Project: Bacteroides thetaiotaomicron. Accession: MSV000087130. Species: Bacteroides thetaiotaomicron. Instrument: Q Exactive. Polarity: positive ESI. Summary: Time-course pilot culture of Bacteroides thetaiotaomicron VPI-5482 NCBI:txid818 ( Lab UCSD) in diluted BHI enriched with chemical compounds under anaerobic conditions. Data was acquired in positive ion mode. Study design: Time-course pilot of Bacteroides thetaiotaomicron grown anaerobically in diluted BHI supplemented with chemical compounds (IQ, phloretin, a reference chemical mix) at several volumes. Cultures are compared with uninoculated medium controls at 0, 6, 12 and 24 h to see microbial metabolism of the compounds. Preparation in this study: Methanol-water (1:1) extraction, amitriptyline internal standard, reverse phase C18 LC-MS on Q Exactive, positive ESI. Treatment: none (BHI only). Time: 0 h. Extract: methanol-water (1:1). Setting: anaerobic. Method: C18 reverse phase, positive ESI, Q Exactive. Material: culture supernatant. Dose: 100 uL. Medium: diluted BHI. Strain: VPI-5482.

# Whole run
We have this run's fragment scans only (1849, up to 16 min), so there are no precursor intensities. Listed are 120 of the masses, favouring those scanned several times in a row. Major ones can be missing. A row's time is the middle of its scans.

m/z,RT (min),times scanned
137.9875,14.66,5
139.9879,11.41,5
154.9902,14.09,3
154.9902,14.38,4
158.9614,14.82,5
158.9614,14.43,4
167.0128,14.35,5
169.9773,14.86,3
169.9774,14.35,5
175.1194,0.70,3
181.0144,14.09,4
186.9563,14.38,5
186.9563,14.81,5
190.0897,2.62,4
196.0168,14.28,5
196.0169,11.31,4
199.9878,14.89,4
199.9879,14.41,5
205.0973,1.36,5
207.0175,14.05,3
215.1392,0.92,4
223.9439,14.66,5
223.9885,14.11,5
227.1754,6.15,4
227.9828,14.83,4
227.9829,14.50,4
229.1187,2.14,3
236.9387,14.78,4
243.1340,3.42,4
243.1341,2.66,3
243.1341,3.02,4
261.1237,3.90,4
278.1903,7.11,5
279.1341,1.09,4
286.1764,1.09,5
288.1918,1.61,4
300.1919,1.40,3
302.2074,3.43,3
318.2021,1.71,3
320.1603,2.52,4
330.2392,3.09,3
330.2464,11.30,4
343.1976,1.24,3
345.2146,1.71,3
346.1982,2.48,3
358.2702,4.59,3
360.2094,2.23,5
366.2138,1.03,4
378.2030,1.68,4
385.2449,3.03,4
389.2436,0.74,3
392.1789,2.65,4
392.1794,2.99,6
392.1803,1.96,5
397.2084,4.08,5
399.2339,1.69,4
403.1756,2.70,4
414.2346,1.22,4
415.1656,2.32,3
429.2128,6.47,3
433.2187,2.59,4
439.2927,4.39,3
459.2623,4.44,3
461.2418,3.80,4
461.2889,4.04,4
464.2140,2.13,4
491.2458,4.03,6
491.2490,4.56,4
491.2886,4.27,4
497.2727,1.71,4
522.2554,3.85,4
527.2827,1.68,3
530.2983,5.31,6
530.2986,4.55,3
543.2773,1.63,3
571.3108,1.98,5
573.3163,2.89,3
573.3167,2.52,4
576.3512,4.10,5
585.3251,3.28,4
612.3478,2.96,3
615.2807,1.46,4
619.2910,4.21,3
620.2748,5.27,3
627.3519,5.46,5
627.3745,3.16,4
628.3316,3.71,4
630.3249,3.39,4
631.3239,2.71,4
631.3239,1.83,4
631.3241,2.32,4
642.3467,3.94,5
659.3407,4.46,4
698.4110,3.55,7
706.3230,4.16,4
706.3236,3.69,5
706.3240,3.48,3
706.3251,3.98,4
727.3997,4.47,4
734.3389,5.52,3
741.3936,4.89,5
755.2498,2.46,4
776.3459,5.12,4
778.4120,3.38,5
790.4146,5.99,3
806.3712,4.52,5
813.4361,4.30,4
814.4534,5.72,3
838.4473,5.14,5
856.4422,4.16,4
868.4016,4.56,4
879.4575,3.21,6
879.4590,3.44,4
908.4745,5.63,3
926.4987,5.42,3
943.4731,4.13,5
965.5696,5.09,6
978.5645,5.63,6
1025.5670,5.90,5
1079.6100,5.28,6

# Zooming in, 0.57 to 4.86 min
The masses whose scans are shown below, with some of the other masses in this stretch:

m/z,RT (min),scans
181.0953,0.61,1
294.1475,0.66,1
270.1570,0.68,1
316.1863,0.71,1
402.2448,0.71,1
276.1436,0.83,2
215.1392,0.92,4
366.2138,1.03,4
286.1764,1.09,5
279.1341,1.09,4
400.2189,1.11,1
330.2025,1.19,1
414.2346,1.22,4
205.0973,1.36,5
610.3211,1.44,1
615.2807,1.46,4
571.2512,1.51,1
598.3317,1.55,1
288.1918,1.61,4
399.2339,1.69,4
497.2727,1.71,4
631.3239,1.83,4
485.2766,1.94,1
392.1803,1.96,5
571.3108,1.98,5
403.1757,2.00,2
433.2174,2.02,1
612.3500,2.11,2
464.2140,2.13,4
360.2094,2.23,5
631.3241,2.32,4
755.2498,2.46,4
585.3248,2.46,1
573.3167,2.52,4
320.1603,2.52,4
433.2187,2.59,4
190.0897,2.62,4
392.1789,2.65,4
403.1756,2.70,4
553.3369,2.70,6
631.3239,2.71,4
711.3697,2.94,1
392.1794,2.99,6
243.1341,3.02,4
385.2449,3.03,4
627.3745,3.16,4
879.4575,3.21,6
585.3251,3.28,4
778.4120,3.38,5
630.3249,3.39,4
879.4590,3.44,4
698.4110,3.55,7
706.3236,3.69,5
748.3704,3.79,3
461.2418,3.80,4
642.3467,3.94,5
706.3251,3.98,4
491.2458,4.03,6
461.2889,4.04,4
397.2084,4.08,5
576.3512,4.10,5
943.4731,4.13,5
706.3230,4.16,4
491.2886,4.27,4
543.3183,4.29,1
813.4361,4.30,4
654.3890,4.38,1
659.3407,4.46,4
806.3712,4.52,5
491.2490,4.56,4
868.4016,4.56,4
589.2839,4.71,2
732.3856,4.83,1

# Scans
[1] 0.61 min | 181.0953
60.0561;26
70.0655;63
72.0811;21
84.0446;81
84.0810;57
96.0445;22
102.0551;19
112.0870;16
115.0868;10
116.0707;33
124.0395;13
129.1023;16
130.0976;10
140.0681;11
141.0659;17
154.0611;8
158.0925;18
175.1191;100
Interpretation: Tentative composition C9H13N2O2+. Confidence 0.73.
Fragment ions: 70.0655 C4H8N+; 72.0811 C4H10N+; 84.0446 C4H6NO+ (C5H7NO lost); 84.0810 C5H10N+ (C4H3NO2 lost); 96.0445 C5H6NO+ (C4H7NO lost); 102.0551 C4H8NO2+ (C5H5N lost); 115.0868 C5H11N2O+ (C4H2O lost); 116.0707 C5H10NO2+ (C4H3N lost); 124.0395 C6H6NO2+ (C3H7N lost); 141.0659 C6H9N2O2+ (C3H4 lost)

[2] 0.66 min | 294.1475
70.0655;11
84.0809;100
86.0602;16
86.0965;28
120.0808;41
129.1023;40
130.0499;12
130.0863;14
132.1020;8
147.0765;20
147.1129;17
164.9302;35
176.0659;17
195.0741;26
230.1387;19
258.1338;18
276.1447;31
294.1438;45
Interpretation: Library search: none. No formula scored well. By mass alone: 147.1129 C6H15N2O2+, 147.0765 C5H11N2O3+, 132.1020 C6H14NO2+, 130.0863 C6H12NO2+, 130.0499 C5H8NO3+, 129.1023 C6H13N2O+, 120.0808 C8H10N+, 86.0965 C5H12N+, 86.0602 C4H8NO+, 84.0809 C5H10N+, 70.0655 C4H8N+. Often a marker: 120.0808 (phenylalanine immonium), 86.0965 (leucine or isoleucine immonium), 84.0809 (lysine or pipecolate immonium); isomers are possible.

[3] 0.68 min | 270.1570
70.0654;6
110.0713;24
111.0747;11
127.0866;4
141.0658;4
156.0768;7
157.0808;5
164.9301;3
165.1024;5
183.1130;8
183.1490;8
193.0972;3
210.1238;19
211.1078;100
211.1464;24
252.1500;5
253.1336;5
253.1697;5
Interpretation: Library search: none. Tentative formulas, best first: C11H20N5O3+ 0.57. The first would be C11H19N5O3 as [M+H]+. Assuming C11H20N5O3+: peaks explained: 211.1078 C10H15N2O3+, 210.1238 C10H16N3O2+, 183.1490 C10H19N2O+, 183.1130 C9H15N2O2+, 165.1024 C9H13N2O+, 156.0768 C6H10N3O2+, 110.0713 C5H8N3+, 70.0654 C4H8N+.

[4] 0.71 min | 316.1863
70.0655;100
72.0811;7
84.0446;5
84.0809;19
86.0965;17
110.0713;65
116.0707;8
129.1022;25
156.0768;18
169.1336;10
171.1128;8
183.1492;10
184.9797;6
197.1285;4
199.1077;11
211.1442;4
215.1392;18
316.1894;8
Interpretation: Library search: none. Tentative formulas, best first: C14H26N3O5+ 0.81. The first would be C14H25N3O5 as [M+H]+. Assuming C14H26N3O5+: peaks explained: 215.1392 C10H19N2O3+, 211.1442 C11H19N2O2+, 199.1077 C9H15N2O3+, 197.1285 C10H17N2O2+, 183.1492 C10H19N2O+, 171.1128 C8H15N2O2+, 169.1336 C9H17N2O+, 156.0768 C6H10N3O2+, 129.1022 C6H13N2O+, 116.0707 C5H10NO2+, 110.0713 C5H8N3+, 86.0965 C5H12N+, 84.0809 C5H10N+, 84.0446 C4H6NO+, 72.0811 C4H10N+, 70.0655 C4H8N+.

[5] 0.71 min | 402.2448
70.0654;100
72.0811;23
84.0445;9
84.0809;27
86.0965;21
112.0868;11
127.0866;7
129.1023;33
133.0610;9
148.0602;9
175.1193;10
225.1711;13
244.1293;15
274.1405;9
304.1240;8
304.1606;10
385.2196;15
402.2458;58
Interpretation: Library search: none. Tentative formulas, best first: C16H32N7O5+ 0.13. By mass alone: 129.1023 C6H13N2O+, 127.0866 C6H11N2O+, 112.0868 C5H10N3+, 86.0965 C5H12N+, 84.0809 C5H10N+, 84.0445 C4H6NO+, 72.0811 C4H10N+, 70.0654 C4H8N+. Often a marker: 86.0965 (leucine or isoleucine immonium), 84.0809 (lysine or pipecolate immonium), 70.0654 (proline immonium); isomers are possible.

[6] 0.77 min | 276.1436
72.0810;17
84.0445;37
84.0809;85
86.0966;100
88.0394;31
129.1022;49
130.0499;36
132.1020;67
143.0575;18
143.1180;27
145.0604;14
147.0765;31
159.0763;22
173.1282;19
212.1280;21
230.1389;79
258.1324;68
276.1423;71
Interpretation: Composition C11H19N5NaO2+; not identified further. Confidence 0.94. Likely class: Carboxylic acids and derivatives. Another ion of the same compound would help confirm this.
Fragment ions: 72.0810 C4H10N+; 84.0445 C4H6NO+; 84.0809 C5H10N+; 86.0966 C5H12N+; 88.0394 C3H6NO2+; 129.1022 C6H13N2O+; 130.0499 C6H7N2Na+•; 132.1020 C6H14NO2+; 143.0575 C7H8N2Na+; 143.1180 C7H15N2O+; 159.0763 C7H10N3Na+•; 173.1282 C8H17N2O2+; 258.1324 C11H17N5NaO+ (H2O lost); 276.1423 C11H19N5NaO2+ (precursor)

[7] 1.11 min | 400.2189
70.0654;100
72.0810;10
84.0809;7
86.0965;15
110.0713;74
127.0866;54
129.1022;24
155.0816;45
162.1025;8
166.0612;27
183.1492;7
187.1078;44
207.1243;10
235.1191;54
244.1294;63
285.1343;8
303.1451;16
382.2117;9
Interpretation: Ion C17H30N5O6+, likely [M+H]+ of C17H29N5O6; structure open. Confidence 0.86.
Fragment ions: 70.0654 C4H8N+; 72.0810 C4H10N+; 84.0809 C5H10N+; 86.0965 C5H12N+; 110.0713 C5H8N3+; 127.0866 C6H11N2O+; 129.1022 C6H13N2O+; 155.0816 C7H11N2O2+; 162.1025 C9H12N3+; 166.0612 C7H8N3O2+; 183.1492 C10H19N2O+; 187.1078 C8H15N2O3+; 207.1243 C10H15N4O+; 235.1191 C11H15N4O2+; 244.1294 C10H18N3O4+; 303.1451 C15H19N4O3+
Possible structures for C17H29N5O6 [M+H]+ (probability): CC(NC(=O)C1CCCN1C(=O)CNC(=O)C(NC(=O)CN)C(C)C)C(=O)O (in silico) (15%); something else (85%)

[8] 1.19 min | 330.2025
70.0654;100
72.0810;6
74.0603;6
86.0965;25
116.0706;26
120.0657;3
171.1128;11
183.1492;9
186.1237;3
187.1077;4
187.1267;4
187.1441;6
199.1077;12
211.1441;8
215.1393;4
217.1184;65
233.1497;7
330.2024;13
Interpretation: [M+H]+ of C15H27N3O5; a weak lead is Ile-Pro-Thr, CCC(C)C(N)C(=O)N1CCCC1C(=O)NC(C(=O)O)C(C)O or something close to it. Confidence 0.60.
Fragment ions: 70.0654 C4H8N+; 72.0810 C4H10N+; 74.0603 C3H8NO+; 86.0965 C5H12N+; 116.0706 C5H10NO2+; 171.1128 C8H15N2O2+; 183.1492 C10H19N2O+; 187.1441 C9H19N2O2+; 199.1077 C9H15N2O3+; 211.1441 C11H19N2O2+; 217.1184 C9H17N2O4+; 233.1497 C10H21N2O4+ (C5H7NO lost); 330.2024 C15H28N3O5+ (precursor)

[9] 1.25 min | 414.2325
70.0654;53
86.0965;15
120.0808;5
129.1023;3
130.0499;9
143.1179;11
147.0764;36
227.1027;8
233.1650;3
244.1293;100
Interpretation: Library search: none. No formula scored well. By mass alone: 147.0764 C5H11N2O3+, 143.1179 C7H15N2O+, 130.0499 C5H8NO3+, 120.0808 C8H10N+, 86.0965 C5H12N+, 70.0654 C4H8N+. Often a marker: 86.0965 (leucine or isoleucine immonium), 70.0654 (proline immonium); isomers are possible.

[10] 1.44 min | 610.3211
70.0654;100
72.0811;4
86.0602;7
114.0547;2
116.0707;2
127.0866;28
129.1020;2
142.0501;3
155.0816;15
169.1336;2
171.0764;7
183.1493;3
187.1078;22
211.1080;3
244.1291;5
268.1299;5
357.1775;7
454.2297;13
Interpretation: Tentative composition C27H44N7O9+. Confidence 0.72.
Fragment ions: 70.0654 C4H8N+; 72.0811 C4H10N+; 86.0602 C4H8NO+; 127.0866 C6H11N2O+; 155.0816 C7H11N2O2+; 171.0764 C7H11N2O3+; 187.1078 C8H15N2O3+; 244.1291 C10H18N3O4+; 357.1775 C15H25N4O6+; 454.2297 C20H32N5O7+

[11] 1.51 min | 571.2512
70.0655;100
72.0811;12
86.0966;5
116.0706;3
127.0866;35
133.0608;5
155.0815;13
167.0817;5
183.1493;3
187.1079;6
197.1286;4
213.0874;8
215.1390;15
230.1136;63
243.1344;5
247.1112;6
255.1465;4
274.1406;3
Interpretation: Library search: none. Tentative formulas, best first: C27H35N6O8+ 0.13. By mass alone: 167.0817 C8H11N2O2+, 155.0815 C7H11N2O2+, 127.0866 C6H11N2O+, 72.0811 C4H10N+, 70.0655 C4H8N+. Often a marker: 70.0655 (proline immonium); isomers are possible.

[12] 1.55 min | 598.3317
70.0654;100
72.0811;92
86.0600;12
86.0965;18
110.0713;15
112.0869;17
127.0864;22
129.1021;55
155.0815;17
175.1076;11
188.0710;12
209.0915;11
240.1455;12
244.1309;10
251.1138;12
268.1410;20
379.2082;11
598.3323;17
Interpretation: Ion C25H44N9O8+, likely [M+H]+ of C25H43N9O8; structure open. Confidence 0.85.
Fragment ions: 70.0654 C4H8N+; 72.0811 C4H10N+; 86.0600 C4H8NO+; 86.0965 C5H12N+; 110.0713 C5H8N3+; 112.0869 C5H10N3+; 127.0864 C6H11N2O+; 129.1021 C6H13N2O+; 155.0815 C7H11N2O2+; 175.1076 C7H15N2O3+; 188.0710 C11H10NO2+; 209.0915 C10H13N2O3+; 240.1455 C10H18N5O2+; 244.1309 C11H14N7+; 251.1138 C11H15N4O3+; 268.1410 C11H18N5O3+; 598.3323 C25H44N9O8+ (precursor)
Possible structures for C25H43N9O8 [M+H]+ (probability): CC(C)C(NC(=O)CNC(=O)C(CCCNC(=N)N)NC(=O)C1CCC(=O)N1)C(=O)NC(C(=O)NCC(=O)O)C(C)C (in silico) (12%); something else (88%)

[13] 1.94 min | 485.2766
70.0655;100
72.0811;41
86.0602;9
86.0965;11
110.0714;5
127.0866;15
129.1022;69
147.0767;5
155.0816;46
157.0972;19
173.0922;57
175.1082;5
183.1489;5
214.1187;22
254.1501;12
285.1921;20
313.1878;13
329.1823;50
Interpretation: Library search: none. Tentative formulas, best first: C26H37N4O5+ 0.30. By mass alone: 173.0922 C7H13N2O3+, 157.0972 C7H13N2O2+, 155.0816 C7H11N2O2+, 129.1022 C6H13N2O+, 127.0866 C6H11N2O+, 110.0714 C5H8N3+, 86.0965 C5H12N+, 86.0602 C4H8NO+, 72.0811 C4H10N+, 70.0655 C4H8N+. Often a marker: 70.0655 (proline immonium); isomers are possible.

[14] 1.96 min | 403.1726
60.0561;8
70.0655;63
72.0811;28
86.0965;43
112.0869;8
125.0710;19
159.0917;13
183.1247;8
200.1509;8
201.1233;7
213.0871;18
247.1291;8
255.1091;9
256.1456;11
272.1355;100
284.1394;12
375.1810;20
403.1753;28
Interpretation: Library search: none. Tentative formulas, best first: C18H23N6O5+ 0.33. By mass alone: 159.0917 C10H11N2+, 125.0710 C6H9N2O+, 112.0869 C5H10N3+, 86.0965 C5H12N+, 72.0811 C4H10N+, 70.0655 C4H8N+. Often a marker: 86.0965 (leucine or isoleucine immonium), 70.0655 (proline immonium); isomers are possible.

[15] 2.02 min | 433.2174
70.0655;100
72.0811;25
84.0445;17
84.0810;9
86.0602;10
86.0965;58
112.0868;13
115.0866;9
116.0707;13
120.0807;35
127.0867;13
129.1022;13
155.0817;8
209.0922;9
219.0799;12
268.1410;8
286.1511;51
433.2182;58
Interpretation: Ion C20H29N6O5+, likely [M+H]+ of C20H28N6O5; structure open. Confidence 0.81.
Fragment ions: 70.0655 C4H8N+; 72.0811 C4H10N+; 84.0445 C4H6NO+; 84.0810 C5H10N+; 86.0602 C4H8NO+; 86.0965 C5H12N+; 112.0868 C5H10N3+; 115.0866 C5H11N2O+; 116.0707 C5H10NO2+; 120.0807 C8H10N+; 127.0867 C6H11N2O+; 129.1022 C6H13N2O+; 155.0817 C7H11N2O2+; 209.0922 C10H13N2O3+; 219.0799 C16H11O+; 268.1410 C11H18N5O3+; 286.1511 C11H20N5O4+; 433.2182 C20H29N6O5+ (precursor)
Possible structures (probability): N=C(N)NCCCC(NC(=O)C1CCC(=O)N1)C(=O)NC(Cc1ccccc1)C(=O)O as [M+H]+ (in silico) (16%); Glu-Arg-Phe, NC(N)=NCCCC(NC(=O)C(N)CCC(=O)O)C(=O)NC(Cc1ccccc1)C(=O)O as [M+H-H2O]+ (5%); something else (79%)

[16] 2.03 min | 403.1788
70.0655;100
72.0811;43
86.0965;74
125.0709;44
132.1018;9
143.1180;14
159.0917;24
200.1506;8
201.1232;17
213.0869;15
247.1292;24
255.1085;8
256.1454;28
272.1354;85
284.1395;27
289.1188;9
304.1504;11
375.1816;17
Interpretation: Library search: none. No formula scored well. By mass alone: 159.0917 C10H11N2+, 143.1180 C7H15N2O+, 132.1018 C6H14NO2+, 125.0709 C6H9N2O+, 86.0965 C5H12N+, 72.0811 C4H10N+, 70.0655 C4H8N+. Often a marker: 159.0917 (tryptophan immonium), 86.0965 (leucine or isoleucine immonium), 70.0655 (proline immonium); isomers are possible.

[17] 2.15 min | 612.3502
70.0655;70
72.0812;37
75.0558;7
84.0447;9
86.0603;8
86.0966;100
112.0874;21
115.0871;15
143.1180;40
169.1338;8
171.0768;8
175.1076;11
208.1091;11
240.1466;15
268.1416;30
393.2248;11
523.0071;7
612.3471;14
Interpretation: Ion C26H46N9O8+, likely [M+H]+ of C26H45N9O8; structure open. Confidence 0.76.
Fragment ions: 70.0655 C4H8N+; 72.0812 C4H10N+; 75.0558 C2H7N2O+; 84.0447 C4H6NO+; 86.0603 C4H8NO+; 86.0966 C5H12N+; 112.0874 C5H10N3+; 115.0871 C5H11N2O+; 143.1180 C7H15N2O+; 169.1338 C9H17N2O+; 171.0768 C7H11N2O3+; 175.1076 C7H15N2O3+; 208.1091 C12H16O3+•; 268.1416 C13H20N2O4+•; 612.3471 C26H46N9O8+ (precursor)

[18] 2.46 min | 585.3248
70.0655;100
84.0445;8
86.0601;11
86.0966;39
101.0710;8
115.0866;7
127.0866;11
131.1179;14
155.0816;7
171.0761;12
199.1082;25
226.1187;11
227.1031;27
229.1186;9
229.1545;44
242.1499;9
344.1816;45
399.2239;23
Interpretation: Tentative composition C26H45N6O9+. Confidence 0.74.
Fragment ions: 70.0655 C4H8N+; 84.0445 C4H6NO+; 86.0601 C4H8NO+; 86.0966 C5H12N+; 101.0710 C4H9N2O+; 115.0866 C5H11N2O+; 127.0866 C6H11N2O+; 131.1179 C6H15N2O+; 155.0816 C7H11N2O2+; 171.0761 C7H11N2O3+; 199.1082 C9H15N2O3+; 226.1187 C10H16N3O3+; 229.1186 C10H17N2O4+; 229.1545 C11H21N2O3+; 242.1499 C11H20N3O3+; 344.1816 C15H26N3O6+; 399.2239 C18H31N4O6+

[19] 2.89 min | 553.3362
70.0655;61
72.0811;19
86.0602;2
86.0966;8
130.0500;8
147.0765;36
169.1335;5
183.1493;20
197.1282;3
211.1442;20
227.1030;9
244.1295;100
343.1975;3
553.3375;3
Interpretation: [M+H]+ of C26H44N6O7; a weak lead is CC(C)CC(N)C(=O)N1CCCC1C(=O)NC(C(=O)N1CCCC1C(=O)NC(CCC(N)=O)C(=O)O)C(C)C or something close to it. Confidence 0.55.
Fragment ions: 70.0655 C4H8N+; 72.0811 C4H10N+; 86.0966 C5H12N+; 130.0500 C5H8NO3+; 147.0765 C5H11N2O3+; 169.1335 C9H17N2O+; 183.1493 C10H19N2O+; 211.1442 C11H19N2O2+; 227.1030 C10H15N2O4+; 244.1295 C10H18N3O4+; 553.3375 C26H45N6O7+ (precursor)

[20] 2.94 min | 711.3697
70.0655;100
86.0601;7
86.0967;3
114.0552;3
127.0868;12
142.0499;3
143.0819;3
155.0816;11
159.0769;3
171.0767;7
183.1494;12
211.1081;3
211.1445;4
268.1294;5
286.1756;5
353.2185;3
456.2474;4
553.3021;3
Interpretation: Ion C31H51N8O11+, likely [M+H]+ of C31H50N8O11; structure open. Confidence 0.86.
Fragment ions: 70.0655 C4H8N+; 86.0601 C4H8NO+; 127.0868 C6H11N2O+; 155.0816 C7H11N2O2+; 171.0767 C7H11N2O3+; 183.1494 C10H19N2O+; 211.1445 C11H19N2O2+; 268.1294 C12H18N3O4+; 286.1756 C13H24N3O4+

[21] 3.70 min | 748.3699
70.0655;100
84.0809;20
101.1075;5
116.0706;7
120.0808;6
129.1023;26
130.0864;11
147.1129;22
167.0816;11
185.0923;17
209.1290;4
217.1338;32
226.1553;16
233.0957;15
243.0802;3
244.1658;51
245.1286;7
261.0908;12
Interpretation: [M+H]+ of C35H53N7O9S; probably CSCCC(NC(=O)C(N)CCC(=O)O)C(=O)N1CCCC1C(=O)NC(Cc1ccccc1)C(=O)N1CCCC1C(=O)NC(CCCCN)C(=O)O or a near isomer. Confidence 0.78.
Fragment ions: 70.0655 C4H8N+; 84.0809 C5H10N+; 101.1075 C5H13N2+; 116.0706 C5H10NO2+; 120.0808 C8H10N+; 129.1023 C6H13N2O+; 130.0864 C6H12NO2+; 147.1129 C6H15N2O2+; 167.0816 C8H11N2O2+; 185.0923 C8H13N2O3+; 217.1338 C13H17N2O+; 226.1553 C11H20N3O2+; 244.1658 C11H22N3O3+; 245.1286 C14H17N2O2+

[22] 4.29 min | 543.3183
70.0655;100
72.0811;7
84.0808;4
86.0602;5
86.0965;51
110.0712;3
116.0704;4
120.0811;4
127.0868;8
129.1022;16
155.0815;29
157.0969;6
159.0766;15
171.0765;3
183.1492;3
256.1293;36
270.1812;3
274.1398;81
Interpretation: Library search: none. Tentative formulas, best first: C29H43N4O6+ 0.29. By mass alone: 159.0766 C6H11N2O3+, 157.0969 C7H13N2O2+, 155.0815 C7H11N2O2+, 129.1022 C6H13N2O+, 127.0868 C6H11N2O+, 86.0965 C5H12N+, 86.0602 C4H8NO+, 72.0811 C4H10N+, 70.0655 C4H8N+. Often a marker: 86.0965 (leucine or isoleucine immonium), 70.0655 (proline immonium); isomers are possible.

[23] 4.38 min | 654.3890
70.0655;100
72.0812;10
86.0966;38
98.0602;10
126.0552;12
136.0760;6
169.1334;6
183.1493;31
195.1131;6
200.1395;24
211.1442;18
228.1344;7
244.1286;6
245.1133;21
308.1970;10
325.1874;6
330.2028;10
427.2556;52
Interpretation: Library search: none. No formula scored well. By mass alone: 169.1334 C9H17N2O+, 136.0760 C8H10NO+, 126.0552 C6H8NO2+, 98.0602 C5H8NO+, 86.0966 C5H12N+, 72.0812 C4H10N+, 70.0655 C4H8N+. Often a marker: 86.0966 (leucine or isoleucine immonium), 70.0655 (proline immonium); isomers are possible.

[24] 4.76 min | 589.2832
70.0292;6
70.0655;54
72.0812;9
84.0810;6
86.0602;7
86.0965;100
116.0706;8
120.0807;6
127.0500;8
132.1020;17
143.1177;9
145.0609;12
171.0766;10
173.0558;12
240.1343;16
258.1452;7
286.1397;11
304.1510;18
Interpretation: Ion C24H41N6O11+, likely [M+H]+ of C24H40N6O11; structure open. This scan alone may not settle the call. Confidence 0.93.
Fragment ions: 70.0292 C3H4NO+; 70.0655 C4H8N+; 72.0812 C4H10N+; 84.0810 C5H10N+; 86.0602 C4H8NO+; 86.0965 C5H12N+; 116.0706 C5H10NO2+; 120.0807 C8H10N+; 127.0500 C5H7N2O2+; 132.1020 C6H14NO2+; 143.1177 C7H15N2O+; 145.0609 C5H9N2O3+; 171.0766 C7H11N2O3+; 173.0558 C6H9N2O4+; 240.1343 C11H18N3O3+; 258.1452 C11H20N3O4+; 286.1397 C12H20N3O5+; 304.1510 C12H22N3O6+

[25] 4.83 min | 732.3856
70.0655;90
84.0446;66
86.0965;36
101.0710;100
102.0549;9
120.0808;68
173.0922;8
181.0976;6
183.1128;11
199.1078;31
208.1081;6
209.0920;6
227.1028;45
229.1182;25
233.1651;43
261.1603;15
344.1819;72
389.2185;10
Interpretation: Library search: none. Tentative formulas, best first: C41H54N3O9+ 0.10. By mass alone: 173.0922 C7H13N2O3+, 120.0808 C8H10N+, 102.0549 C4H8NO2+, 101.0710 C4H9N2O+, 86.0965 C5H12N+, 84.0446 C4H6NO+, 70.0655 C4H8N+. Often a marker: 120.0808 (phenylalanine immonium), 86.0965 (leucine or isoleucine immonium), 84.0446 (glutamate or glutamine fragment); isomers are possible.

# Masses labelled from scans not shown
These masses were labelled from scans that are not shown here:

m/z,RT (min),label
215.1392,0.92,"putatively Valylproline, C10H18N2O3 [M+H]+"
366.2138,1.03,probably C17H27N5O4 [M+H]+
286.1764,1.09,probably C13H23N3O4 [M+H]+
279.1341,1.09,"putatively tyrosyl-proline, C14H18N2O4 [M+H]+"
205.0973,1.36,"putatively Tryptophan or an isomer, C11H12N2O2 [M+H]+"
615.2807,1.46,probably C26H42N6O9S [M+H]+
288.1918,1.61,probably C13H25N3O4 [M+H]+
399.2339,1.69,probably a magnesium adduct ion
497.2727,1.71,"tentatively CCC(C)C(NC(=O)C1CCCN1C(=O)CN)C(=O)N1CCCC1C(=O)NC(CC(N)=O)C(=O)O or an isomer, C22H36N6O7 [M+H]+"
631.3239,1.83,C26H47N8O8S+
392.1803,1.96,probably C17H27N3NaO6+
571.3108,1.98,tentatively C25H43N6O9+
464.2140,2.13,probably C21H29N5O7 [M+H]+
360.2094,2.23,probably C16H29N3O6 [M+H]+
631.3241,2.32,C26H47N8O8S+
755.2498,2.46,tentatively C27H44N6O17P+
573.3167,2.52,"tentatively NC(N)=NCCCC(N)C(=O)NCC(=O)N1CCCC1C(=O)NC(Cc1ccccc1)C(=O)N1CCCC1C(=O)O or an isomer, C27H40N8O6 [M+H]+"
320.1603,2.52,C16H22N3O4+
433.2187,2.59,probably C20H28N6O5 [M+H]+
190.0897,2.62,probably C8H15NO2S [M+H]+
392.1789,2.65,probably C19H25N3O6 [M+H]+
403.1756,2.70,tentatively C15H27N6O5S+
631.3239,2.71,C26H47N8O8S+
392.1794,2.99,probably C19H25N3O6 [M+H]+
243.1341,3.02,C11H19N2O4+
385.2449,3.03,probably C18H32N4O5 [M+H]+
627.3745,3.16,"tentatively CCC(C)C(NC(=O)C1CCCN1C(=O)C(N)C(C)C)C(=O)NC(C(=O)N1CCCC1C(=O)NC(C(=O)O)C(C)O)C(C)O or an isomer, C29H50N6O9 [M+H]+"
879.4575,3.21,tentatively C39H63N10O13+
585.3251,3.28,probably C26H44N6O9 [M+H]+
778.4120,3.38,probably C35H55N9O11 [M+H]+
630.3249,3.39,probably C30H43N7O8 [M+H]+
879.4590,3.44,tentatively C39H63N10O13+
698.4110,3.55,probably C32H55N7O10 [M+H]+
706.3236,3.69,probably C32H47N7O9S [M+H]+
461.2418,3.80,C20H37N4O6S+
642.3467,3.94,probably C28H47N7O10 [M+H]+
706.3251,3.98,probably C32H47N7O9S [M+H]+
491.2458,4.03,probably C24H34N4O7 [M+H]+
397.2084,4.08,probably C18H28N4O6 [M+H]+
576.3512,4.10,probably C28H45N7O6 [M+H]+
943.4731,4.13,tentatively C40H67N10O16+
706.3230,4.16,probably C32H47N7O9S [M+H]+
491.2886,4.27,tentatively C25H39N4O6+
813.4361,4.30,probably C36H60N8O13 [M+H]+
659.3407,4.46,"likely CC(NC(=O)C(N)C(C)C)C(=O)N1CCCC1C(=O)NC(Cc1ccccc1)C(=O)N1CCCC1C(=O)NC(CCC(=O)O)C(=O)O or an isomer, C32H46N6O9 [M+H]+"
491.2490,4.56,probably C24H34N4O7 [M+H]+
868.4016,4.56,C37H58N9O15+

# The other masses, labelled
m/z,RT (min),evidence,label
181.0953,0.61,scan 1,tentatively C9H13N2O2+
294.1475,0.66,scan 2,unassigned
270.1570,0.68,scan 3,unassigned
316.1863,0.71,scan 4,unassigned
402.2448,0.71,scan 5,unassigned
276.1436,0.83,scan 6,probably C11H19N5NaO2+
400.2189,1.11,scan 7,probably C17H29N5O6 [M+H]+
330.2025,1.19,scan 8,"tentatively Ile-Pro-Thr or an isomer, C15H27N3O5 [M+H]+"
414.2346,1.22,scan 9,unassigned
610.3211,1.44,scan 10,tentatively C27H44N7O9+
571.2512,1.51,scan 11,unassigned
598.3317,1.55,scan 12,probably C25H43N9O8 [M+H]+
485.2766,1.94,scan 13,unassigned
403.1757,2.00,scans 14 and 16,unassigned
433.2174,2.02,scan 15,probably C20H28N6O5 [M+H]+
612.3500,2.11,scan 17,probably C26H45N9O8 [M+H]+
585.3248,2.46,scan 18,tentatively C26H45N6O9+
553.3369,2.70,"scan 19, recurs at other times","tentatively CC(C)CC(N)C(=O)N1CCCC1C(=O)NC(C(=O)N1CCCC1C(=O)NC(CCC(N)=O)C(=O)O)C(C)C or an isomer, C26H44N6O7 [M+H]+ (perhaps background, or a peak's tail)"
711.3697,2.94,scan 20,probably C31H50N8O11 [M+H]+
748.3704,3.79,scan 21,"likely CSCCC(NC(=O)C(N)CCC(=O)O)C(=O)N1CCCC1C(=O)NC(Cc1ccccc1)C(=O)N1CCCC1C(=O)NC(CCCCN)C(=O)O or an isomer, C35H53N7O9S [M+H]+"
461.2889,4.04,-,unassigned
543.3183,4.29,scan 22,unassigned
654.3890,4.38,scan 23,unassigned
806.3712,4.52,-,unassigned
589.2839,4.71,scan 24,probably C24H40N6O11 [M+H]+
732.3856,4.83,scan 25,unassigned